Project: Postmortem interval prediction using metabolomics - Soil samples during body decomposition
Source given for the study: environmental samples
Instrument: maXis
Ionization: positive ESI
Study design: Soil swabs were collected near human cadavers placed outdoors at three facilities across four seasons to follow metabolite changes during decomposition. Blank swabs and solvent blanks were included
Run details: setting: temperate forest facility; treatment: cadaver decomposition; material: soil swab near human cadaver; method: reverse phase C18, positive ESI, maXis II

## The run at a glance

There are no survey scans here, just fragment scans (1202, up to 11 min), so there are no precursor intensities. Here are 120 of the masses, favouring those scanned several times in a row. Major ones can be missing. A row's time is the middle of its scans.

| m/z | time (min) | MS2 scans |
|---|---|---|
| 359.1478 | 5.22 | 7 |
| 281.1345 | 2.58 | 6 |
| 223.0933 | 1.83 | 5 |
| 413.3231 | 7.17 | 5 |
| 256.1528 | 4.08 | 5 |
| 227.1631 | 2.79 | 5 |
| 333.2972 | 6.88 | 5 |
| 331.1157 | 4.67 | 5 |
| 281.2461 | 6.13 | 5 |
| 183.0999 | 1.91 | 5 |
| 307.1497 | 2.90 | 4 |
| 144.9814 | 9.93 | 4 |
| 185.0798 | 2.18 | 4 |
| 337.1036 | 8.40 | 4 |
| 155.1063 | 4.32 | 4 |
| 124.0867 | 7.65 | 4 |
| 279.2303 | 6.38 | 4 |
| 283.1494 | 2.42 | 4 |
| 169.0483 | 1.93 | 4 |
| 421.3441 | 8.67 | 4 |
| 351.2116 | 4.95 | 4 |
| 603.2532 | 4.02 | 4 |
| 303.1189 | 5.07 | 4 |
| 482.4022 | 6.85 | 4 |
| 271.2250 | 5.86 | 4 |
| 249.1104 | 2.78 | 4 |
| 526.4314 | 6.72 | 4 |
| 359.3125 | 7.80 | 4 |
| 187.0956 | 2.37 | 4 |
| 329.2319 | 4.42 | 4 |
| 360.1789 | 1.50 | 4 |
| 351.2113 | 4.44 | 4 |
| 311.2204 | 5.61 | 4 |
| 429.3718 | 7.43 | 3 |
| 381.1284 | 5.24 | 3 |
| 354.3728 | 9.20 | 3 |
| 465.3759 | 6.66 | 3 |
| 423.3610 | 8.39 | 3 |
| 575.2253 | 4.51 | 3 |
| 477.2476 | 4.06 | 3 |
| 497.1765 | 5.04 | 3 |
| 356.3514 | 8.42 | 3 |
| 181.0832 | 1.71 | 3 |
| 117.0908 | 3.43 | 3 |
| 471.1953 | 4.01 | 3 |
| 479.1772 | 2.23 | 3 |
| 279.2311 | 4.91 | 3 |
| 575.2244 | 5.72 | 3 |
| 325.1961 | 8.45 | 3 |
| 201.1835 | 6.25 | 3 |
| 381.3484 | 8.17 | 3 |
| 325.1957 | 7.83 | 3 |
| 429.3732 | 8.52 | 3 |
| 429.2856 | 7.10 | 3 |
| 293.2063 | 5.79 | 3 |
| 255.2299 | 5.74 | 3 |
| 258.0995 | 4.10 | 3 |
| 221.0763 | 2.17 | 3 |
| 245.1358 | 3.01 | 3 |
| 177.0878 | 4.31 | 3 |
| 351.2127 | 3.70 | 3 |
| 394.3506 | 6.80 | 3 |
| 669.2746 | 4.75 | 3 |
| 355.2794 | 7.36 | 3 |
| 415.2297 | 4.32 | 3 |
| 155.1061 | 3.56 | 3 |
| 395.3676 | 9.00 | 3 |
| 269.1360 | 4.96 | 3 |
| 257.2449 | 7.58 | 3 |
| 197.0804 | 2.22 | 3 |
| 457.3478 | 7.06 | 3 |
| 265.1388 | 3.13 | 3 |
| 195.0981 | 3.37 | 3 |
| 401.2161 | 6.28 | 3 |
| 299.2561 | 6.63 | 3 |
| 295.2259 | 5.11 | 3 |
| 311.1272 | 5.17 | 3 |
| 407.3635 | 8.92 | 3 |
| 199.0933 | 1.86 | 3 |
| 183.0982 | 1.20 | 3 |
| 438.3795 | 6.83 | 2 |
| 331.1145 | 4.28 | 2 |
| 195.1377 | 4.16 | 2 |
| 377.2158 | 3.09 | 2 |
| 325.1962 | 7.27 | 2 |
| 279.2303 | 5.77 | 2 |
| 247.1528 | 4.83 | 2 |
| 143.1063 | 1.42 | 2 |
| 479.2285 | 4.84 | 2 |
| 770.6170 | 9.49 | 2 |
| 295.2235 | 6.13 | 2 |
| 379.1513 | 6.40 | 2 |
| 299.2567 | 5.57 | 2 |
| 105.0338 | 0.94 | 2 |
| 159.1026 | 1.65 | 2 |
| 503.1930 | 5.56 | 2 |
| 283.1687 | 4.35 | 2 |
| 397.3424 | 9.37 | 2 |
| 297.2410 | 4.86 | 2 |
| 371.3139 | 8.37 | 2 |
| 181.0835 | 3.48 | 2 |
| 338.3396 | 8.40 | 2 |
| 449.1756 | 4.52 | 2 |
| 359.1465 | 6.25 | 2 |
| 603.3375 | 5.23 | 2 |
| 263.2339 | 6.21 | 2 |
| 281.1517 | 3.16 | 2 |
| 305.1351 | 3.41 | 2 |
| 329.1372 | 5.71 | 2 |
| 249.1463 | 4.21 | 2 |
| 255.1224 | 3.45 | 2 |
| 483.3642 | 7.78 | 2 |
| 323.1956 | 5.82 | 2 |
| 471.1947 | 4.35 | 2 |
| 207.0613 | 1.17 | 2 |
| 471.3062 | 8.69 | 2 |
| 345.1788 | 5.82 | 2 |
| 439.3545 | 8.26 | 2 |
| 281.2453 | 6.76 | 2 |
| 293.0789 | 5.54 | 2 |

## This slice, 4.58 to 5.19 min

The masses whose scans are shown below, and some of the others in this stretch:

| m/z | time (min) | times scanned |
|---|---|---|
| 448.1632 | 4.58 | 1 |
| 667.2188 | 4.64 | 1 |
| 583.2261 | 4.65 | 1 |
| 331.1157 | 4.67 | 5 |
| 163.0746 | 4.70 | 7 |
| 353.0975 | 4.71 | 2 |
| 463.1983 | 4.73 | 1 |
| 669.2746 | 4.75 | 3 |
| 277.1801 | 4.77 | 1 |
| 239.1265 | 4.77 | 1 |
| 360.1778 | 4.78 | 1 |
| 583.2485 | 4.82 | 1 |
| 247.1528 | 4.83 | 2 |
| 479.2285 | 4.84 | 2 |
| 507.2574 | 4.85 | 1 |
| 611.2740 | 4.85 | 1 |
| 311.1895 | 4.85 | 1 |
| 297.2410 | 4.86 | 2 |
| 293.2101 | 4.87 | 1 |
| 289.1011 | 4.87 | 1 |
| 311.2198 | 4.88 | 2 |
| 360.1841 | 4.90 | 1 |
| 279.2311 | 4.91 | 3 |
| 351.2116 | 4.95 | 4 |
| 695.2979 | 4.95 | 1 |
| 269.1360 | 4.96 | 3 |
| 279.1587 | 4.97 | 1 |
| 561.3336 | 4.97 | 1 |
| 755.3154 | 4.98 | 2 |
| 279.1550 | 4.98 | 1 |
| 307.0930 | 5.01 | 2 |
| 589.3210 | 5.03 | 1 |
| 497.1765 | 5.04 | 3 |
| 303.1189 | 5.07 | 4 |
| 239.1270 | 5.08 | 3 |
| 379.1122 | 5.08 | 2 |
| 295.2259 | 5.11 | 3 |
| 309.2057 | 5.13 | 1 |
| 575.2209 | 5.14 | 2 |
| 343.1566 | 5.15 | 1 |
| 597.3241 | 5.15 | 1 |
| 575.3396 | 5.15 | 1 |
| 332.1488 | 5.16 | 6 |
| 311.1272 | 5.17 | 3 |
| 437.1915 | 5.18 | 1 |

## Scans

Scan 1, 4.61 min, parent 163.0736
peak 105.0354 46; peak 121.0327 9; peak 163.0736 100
Composition C10H11O2+; not identified further. A better scan would help confirm this.

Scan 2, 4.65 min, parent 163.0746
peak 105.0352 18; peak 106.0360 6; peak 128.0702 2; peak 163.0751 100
Tentative composition C10H11O2+. Possibly formed in the source. Confidence 0.78.
Fragment ions:
163.0751: C10H11O2+ precursor
105.0352: C7H5O+ (C3H6O lost)

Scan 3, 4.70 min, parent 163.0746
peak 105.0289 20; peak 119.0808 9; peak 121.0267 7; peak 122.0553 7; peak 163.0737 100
Tentative composition C10H11O2+. Possibly formed in the source.

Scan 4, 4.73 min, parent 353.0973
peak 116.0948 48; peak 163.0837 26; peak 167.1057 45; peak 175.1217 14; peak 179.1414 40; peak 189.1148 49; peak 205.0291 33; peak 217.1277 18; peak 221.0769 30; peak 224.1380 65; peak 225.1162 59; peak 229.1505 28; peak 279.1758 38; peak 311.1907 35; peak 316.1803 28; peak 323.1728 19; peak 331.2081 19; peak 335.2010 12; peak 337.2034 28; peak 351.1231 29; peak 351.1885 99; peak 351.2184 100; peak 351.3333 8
Composition C18H18NaO6+; not identified further. This ion alone may not settle the call.

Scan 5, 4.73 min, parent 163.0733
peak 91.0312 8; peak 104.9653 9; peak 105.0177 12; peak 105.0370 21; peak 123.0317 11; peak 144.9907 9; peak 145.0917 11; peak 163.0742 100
Tentative composition C10H11O2+. A better scan would help confirm this.

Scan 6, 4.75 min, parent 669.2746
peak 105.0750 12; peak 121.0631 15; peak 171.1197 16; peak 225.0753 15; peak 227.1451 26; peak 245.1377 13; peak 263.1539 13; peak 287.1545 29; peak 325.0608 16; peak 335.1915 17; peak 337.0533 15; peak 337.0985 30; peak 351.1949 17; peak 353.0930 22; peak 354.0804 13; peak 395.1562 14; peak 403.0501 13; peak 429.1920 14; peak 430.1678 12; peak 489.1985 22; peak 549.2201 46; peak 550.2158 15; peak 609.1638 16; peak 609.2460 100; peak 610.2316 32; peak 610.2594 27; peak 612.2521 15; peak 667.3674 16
Level 4: C36H39F3N2O7 | [M+H]+.
Fragment ions:
612.2521: C34H37F3NO6+ (C2H3NO lost)
610.2594: C34H38F2NO7+ (C2H2FN lost)
171.1197: C10H16FO+
121.0631: C8H9O+

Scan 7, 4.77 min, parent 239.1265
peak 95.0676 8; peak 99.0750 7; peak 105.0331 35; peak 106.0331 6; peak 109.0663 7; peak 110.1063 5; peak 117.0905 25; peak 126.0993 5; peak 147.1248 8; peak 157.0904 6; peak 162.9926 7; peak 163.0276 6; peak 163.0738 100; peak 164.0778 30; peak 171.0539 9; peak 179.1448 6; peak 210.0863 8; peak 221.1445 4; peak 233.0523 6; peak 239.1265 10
Likely formula C13H18O4 ([M+H]+, ion C13H19O4+). Confidence 0.93. Likely class: Benzene and substituted derivatives. A better scan would help confirm this.
Fragment ions:
239.1265: C13H19O4+ precursor
163.0738: C10H11O2+ (C3H8O2 lost)
117.0905: C6H13O2+ (C7H6O2 lost)
109.0663: C7H9O+ (C6H10O3 lost)
105.0331: C7H5O+ (C6H14O3 lost)
Structure candidates for C13H18O4 [M+H]+, most likely first:
1-(2-hydroxypropoxy)propan-2-yl benzoate, CC(O)COCC(C)OC(=O)c1ccccc1 17%
1-(1-hydroxypropan-2-yloxy)propan-2-yl benzoate, CC(CO)OCC(C)OC(=O)c1ccccc1 8%
2-(2-hydroxypropoxy)propyl benzoate, CC(O)COC(C)COC(=O)c1ccccc1 8%
3-(3-hydroxypropoxy)propyl benzoate, O=C(OCCCOCCCO)c1ccccc1 5%
2-(1-hydroxypropan-2-yloxy)propyl benzoate, CC(CO)OC(C)COC(=O)c1ccccc1 4%
other 58%

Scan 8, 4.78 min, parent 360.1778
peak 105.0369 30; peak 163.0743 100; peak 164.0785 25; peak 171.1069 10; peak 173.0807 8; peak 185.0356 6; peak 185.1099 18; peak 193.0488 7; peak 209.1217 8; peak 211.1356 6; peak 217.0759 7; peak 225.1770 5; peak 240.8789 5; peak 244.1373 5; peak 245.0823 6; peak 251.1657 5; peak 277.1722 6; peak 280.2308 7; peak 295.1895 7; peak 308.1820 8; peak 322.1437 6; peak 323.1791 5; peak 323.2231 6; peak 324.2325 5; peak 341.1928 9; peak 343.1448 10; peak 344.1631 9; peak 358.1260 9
[M+NH4]+ of C20H22O5; probably Di(propylene glycol) dibenzoate, CC(COCC(C)OC(=O)c1ccccc1)OC(=O)c1ccccc1 or a near isomer. Confidence 0.78. Likely class: Benzene and substituted derivatives. A better scan would help confirm this.
Fragment ions:
251.1657: C15H23O3+ (C5H3NO2 lost)
245.0823: C14H13O4+ (C6H13NO lost)
193.0488: C10H9O4+ (C10H17NO lost)
173.0807: C8H13O4+ (C12H13NO lost)
163.0743: C10H11O2+ (C10H15NO3 lost)
Structure candidates for C20H22O5 [M+NH4]+, most likely first:
Di(propylene glycol) dibenzoate, CC(COCC(C)OC(=O)c1ccccc1)OC(=O)c1ccccc1 46%
2-(2-benzoyloxypropoxy)propyl benzoate, CC(COC(=O)c1ccccc1)OCC(C)OC(=O)c1ccccc1 19%
2-(1-benzoyloxypropan-2-yloxy)propyl benzoate, CC(COC(=O)c1ccccc1)OC(C)COC(=O)c1ccccc1 9%
3-(3-benzoyloxypropoxy)propyl benzoate, O=C(OCCCOCCCOC(=O)c1ccccc1)c1ccccc1 8%
other 18%

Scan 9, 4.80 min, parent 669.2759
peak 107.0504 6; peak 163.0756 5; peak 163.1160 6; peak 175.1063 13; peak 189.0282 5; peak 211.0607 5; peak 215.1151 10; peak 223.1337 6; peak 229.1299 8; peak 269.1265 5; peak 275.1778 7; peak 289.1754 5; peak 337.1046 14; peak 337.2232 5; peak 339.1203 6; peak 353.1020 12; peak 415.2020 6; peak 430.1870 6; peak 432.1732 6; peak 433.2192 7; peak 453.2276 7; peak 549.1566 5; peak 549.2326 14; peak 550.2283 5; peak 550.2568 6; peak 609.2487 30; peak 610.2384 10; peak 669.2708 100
Level 4: C36H39F3N2O7 | [M+H]+.
Fragment ions:
669.2708: C36H40F3N2O7+ precursor
610.2384: C34H35F3NO6+ (C2H5NO lost)
609.2487: C35H36F3O6+ (CH4N2O lost)
337.2232: C16H33O7+
175.1063: C7H15N2O3+

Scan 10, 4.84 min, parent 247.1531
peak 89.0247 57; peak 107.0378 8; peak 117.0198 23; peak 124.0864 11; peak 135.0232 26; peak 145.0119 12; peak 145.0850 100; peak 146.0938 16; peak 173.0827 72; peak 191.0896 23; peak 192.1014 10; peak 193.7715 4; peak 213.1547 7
[M+H]+ of C12H22O5, probably dibutyl (s)-malate, CCCCOC(=O)CC(O)C(=O)OCCCC. Confidence 0.72.
Fragment ions:
191.0896: C8H15O5+ (C4H8 lost)
173.0827: C8H13O4+ (C4H10O lost)
145.0850: C7H13O3+ (C5H10O2 lost)
117.0198: C4H5O4+ (C8H18O lost)
89.0247: C3H5O3+ (C9H18O2 lost)
Structure candidates for C12H22O5 [M+H]+, most likely first:
dibutyl (s)-malate, CCCCOC(=O)CC(O)C(=O)OCCCC 72%
other 28%

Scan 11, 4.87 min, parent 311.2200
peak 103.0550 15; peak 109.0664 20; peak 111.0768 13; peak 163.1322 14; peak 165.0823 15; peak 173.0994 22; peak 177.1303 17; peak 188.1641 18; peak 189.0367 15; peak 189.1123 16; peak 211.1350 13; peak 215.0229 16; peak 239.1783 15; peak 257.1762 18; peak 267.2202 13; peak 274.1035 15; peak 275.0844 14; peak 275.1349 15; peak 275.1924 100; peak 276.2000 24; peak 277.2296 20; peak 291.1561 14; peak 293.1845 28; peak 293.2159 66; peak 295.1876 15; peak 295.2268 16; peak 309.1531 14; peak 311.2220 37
Tentative composition C18H31O4+. A better scan would help confirm this. Much of the strong signal is not assigned to this ion.

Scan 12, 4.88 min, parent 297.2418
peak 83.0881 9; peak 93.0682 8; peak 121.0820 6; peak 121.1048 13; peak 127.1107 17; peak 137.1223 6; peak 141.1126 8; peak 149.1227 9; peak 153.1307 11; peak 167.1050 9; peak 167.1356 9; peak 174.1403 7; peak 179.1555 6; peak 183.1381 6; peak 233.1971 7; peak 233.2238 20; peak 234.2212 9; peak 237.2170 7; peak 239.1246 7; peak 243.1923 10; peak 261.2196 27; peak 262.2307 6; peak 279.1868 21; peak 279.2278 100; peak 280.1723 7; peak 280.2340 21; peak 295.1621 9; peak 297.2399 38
Tentative composition C18H33O3+.

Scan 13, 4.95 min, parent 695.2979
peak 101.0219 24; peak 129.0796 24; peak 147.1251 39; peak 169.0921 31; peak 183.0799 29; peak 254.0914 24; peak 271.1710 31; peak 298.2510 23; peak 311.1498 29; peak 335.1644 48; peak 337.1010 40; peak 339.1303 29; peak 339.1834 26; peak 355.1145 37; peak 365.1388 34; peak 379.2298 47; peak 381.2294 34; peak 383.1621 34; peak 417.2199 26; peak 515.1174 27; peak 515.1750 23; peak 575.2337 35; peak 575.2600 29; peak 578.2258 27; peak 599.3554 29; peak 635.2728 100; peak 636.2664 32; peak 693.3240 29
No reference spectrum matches. Tentative formulas, best first: C38H43N6O5S+ 0.51. The first would be C38H42N6O5S as [M+H]+. Under C38H43N6O5S+: peaks explained: 636.2664 C36H38N5O4S+, 599.3554 C38H43N6O+, 578.2258 C33H32N5O3S+, 515.1174 C25H19N6O5S+, 147.1251 C5H15N4O+.

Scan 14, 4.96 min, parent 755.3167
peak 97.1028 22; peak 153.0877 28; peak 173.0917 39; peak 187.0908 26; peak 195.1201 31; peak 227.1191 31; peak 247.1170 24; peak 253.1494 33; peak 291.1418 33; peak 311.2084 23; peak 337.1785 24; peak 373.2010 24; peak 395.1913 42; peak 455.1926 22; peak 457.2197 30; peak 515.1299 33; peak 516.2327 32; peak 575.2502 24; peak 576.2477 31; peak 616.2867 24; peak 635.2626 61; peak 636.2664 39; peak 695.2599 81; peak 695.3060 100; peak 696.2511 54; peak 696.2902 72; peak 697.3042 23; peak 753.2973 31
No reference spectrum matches. No confident formula. Neutral losses: C3H9N to 696.2511, C6H12O6 to 575.2502. By mass alone: 97.1028 C7H13+.

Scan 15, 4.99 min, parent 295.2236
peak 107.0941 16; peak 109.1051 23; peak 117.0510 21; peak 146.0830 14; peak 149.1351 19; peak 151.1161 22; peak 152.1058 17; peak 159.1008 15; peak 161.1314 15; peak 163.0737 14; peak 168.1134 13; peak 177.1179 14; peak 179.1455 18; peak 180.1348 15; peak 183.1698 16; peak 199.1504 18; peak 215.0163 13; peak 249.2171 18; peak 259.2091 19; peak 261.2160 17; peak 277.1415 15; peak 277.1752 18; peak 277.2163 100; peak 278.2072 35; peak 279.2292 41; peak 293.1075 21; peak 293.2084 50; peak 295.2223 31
Tentative composition C18H31O3+. Much of the strong signal is not assigned to this ion.

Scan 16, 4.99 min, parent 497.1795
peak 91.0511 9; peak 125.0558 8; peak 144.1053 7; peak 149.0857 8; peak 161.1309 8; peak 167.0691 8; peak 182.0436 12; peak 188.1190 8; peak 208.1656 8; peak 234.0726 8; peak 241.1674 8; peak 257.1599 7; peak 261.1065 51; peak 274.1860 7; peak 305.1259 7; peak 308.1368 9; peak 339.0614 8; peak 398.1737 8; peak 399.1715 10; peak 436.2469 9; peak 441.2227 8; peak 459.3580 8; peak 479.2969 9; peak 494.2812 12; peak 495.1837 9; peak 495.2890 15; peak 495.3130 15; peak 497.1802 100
Tentative composition C25H30NaO9+. A better scan would help confirm this.

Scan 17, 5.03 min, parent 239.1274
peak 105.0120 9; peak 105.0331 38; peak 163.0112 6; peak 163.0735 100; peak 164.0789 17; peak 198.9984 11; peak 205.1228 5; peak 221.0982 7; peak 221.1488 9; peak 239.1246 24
Likely formula C13H18O4 ([M+H]+, ion C13H19O4+). Confidence 0.84. Likely class: Benzene and substituted derivatives. A better scan would help confirm this.
Fragment ions:
163.0735: C10H11O2+ (C3H8O2 lost)
105.0331: C7H5O+ (C6H14O3 lost)
Structure candidates for C13H18O4 [M+H]+, most likely first:
1-(2-hydroxypropoxy)propan-2-yl benzoate, CC(O)COCC(C)OC(=O)c1ccccc1 29%
1-(1-hydroxypropan-2-yloxy)propan-2-yl benzoate, CC(CO)OCC(C)OC(=O)c1ccccc1 6%
other 65%

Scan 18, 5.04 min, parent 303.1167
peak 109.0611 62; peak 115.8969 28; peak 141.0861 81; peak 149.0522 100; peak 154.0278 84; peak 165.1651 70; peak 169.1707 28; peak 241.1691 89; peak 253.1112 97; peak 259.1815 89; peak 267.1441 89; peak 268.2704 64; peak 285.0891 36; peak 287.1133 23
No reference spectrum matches. No confident formula.

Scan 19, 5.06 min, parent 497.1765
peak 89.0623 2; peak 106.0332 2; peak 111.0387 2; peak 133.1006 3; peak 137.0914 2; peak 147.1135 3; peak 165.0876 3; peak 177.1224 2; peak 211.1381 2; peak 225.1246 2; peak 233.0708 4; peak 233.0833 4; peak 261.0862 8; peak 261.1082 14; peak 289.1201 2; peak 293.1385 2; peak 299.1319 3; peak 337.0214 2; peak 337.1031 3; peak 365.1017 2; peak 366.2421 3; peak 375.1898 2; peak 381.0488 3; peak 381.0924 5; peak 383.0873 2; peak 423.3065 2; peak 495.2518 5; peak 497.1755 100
Likely formula C25H30O9 ([M+Na]+, ion C25H30NaO9+). Confidence 0.86. Likely class: Benzene and substituted derivatives. A better scan would help confirm this.
Fragment ions:
497.1755: C25H30NaO9+ precursor
381.0924: C19H18NaO7+ (C6H12O2 lost)
375.1898: C23H28NaO3+ (C2H2O6 lost)
365.1017: C19H18NaO6+ (C6H12O3 lost)
299.1319: C11H23O9+ (C14H7Na lost)
261.1082: C13H18NaO4+
261.0862: C16H14NaO2+
233.0833: C13H13O4+
165.0876: C8H14NaO2+

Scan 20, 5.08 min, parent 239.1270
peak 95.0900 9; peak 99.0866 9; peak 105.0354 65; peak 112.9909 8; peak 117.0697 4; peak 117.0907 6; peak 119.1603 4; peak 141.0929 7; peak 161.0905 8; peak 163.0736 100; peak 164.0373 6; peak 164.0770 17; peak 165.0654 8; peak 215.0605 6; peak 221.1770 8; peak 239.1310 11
Likely formula C13H18O4 ([M+H]+, ion C13H19O4+). Confidence 0.93. Likely class: Benzene and substituted derivatives. A better scan would help confirm this.
Fragment ions:
163.0736: C10H11O2+ (C3H8O2 lost)
117.0907: C6H13O2+ (C7H6O2 lost)
117.0697: C9H9+ (C4H10O4 lost)
Structure candidates for C13H18O4 [M+H]+, most likely first:
1-(2-hydroxypropoxy)propan-2-yl benzoate, CC(O)COCC(C)OC(=O)c1ccccc1 17%
1-(1-hydroxypropan-2-yloxy)propan-2-yl benzoate, CC(CO)OCC(C)OC(=O)c1ccccc1 8%
2-(2-hydroxypropoxy)propyl benzoate, CC(O)COC(C)COC(=O)c1ccccc1 8%
3-(3-hydroxypropoxy)propyl benzoate, O=C(OCCCOCCCO)c1ccccc1 5%
2-(1-hydroxypropan-2-yloxy)propyl benzoate, CC(CO)OC(C)COC(=O)c1ccccc1 4%
other 58%

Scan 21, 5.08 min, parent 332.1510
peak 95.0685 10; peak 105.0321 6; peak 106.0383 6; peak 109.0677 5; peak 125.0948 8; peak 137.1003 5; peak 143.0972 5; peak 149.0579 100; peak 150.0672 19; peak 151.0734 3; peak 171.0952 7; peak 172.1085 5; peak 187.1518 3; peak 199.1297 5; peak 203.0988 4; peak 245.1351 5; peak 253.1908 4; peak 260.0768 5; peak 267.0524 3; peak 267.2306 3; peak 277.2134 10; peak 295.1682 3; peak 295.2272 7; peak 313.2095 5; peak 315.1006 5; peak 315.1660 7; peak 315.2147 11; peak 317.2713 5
Composition C18H22NO5+; not identified further. A better scan would help confirm this. Confidence 0.93.
Fragment ions:
149.0579: C9H9O2+ (C9H13NO3 lost)
125.0948: C8H13O+
105.0321: C7H5O+

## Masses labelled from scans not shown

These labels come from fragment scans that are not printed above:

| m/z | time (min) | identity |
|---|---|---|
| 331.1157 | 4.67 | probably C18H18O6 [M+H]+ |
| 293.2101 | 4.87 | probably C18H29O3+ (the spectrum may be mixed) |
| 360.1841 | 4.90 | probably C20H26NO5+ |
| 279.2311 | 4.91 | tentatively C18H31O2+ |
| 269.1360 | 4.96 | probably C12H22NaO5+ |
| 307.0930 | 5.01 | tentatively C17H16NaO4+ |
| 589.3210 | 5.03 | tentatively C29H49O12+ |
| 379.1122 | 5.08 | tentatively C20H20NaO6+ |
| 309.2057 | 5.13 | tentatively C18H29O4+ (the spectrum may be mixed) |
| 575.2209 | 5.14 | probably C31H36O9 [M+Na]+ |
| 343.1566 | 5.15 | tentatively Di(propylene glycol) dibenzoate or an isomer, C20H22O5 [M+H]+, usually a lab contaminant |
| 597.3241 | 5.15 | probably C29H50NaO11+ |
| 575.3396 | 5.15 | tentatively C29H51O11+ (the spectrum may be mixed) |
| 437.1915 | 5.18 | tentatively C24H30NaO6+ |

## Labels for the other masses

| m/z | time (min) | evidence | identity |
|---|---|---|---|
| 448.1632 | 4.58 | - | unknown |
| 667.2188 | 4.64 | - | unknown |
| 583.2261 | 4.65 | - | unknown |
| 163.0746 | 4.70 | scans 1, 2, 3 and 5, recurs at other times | probably C10H11O2+ (perhaps background, or a peak's tail) |
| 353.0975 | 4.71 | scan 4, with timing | probably [M+Na]+ of the molecule that gives 331.1157 (C18H18O6) |
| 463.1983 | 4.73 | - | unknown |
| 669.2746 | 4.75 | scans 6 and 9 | probably C36H39F3N2O7 [M+H]+ |
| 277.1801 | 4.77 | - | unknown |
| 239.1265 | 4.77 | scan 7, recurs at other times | probably C13H18O4 [M+H]+ (perhaps background, or a peak's tail) |
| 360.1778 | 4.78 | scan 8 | likely Di(propylene glycol) dibenzoate or an isomer, C20H22O5 [M+NH4]+, usually a lab contaminant |
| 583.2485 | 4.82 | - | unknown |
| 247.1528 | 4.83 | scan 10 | likely dibutyl (s)-malate, C12H22O5 [M+H]+, usually a lab contaminant |
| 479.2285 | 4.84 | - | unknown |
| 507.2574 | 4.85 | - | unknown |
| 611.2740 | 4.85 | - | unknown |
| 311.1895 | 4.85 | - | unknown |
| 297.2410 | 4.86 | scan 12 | tentatively C18H33O3+ |
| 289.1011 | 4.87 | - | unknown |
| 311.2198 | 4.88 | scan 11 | tentatively C18H31O4+ (the spectrum may be mixed) |
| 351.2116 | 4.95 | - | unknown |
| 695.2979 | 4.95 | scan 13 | unknown |
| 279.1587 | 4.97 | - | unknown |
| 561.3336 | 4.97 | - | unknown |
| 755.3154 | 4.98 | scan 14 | unknown |
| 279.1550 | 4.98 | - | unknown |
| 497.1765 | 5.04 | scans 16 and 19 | probably C25H30O9 [M+Na]+ |
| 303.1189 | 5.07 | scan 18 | unknown |
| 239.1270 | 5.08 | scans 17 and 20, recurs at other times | probably C13H18O4 [M+H]+ (perhaps background, or a peak's tail) |
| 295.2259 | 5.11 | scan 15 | tentatively C18H31O3+ (the spectrum may be mixed) |
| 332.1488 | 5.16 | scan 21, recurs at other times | probably C18H22NO5+ (perhaps background, or a peak's tail) |
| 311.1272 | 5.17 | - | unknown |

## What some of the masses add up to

- At 4.67 min, 2 masses probably come from one molecule, C18H18O6: 331.1157 [M+H]+ and 353.0975 [M+Na]+.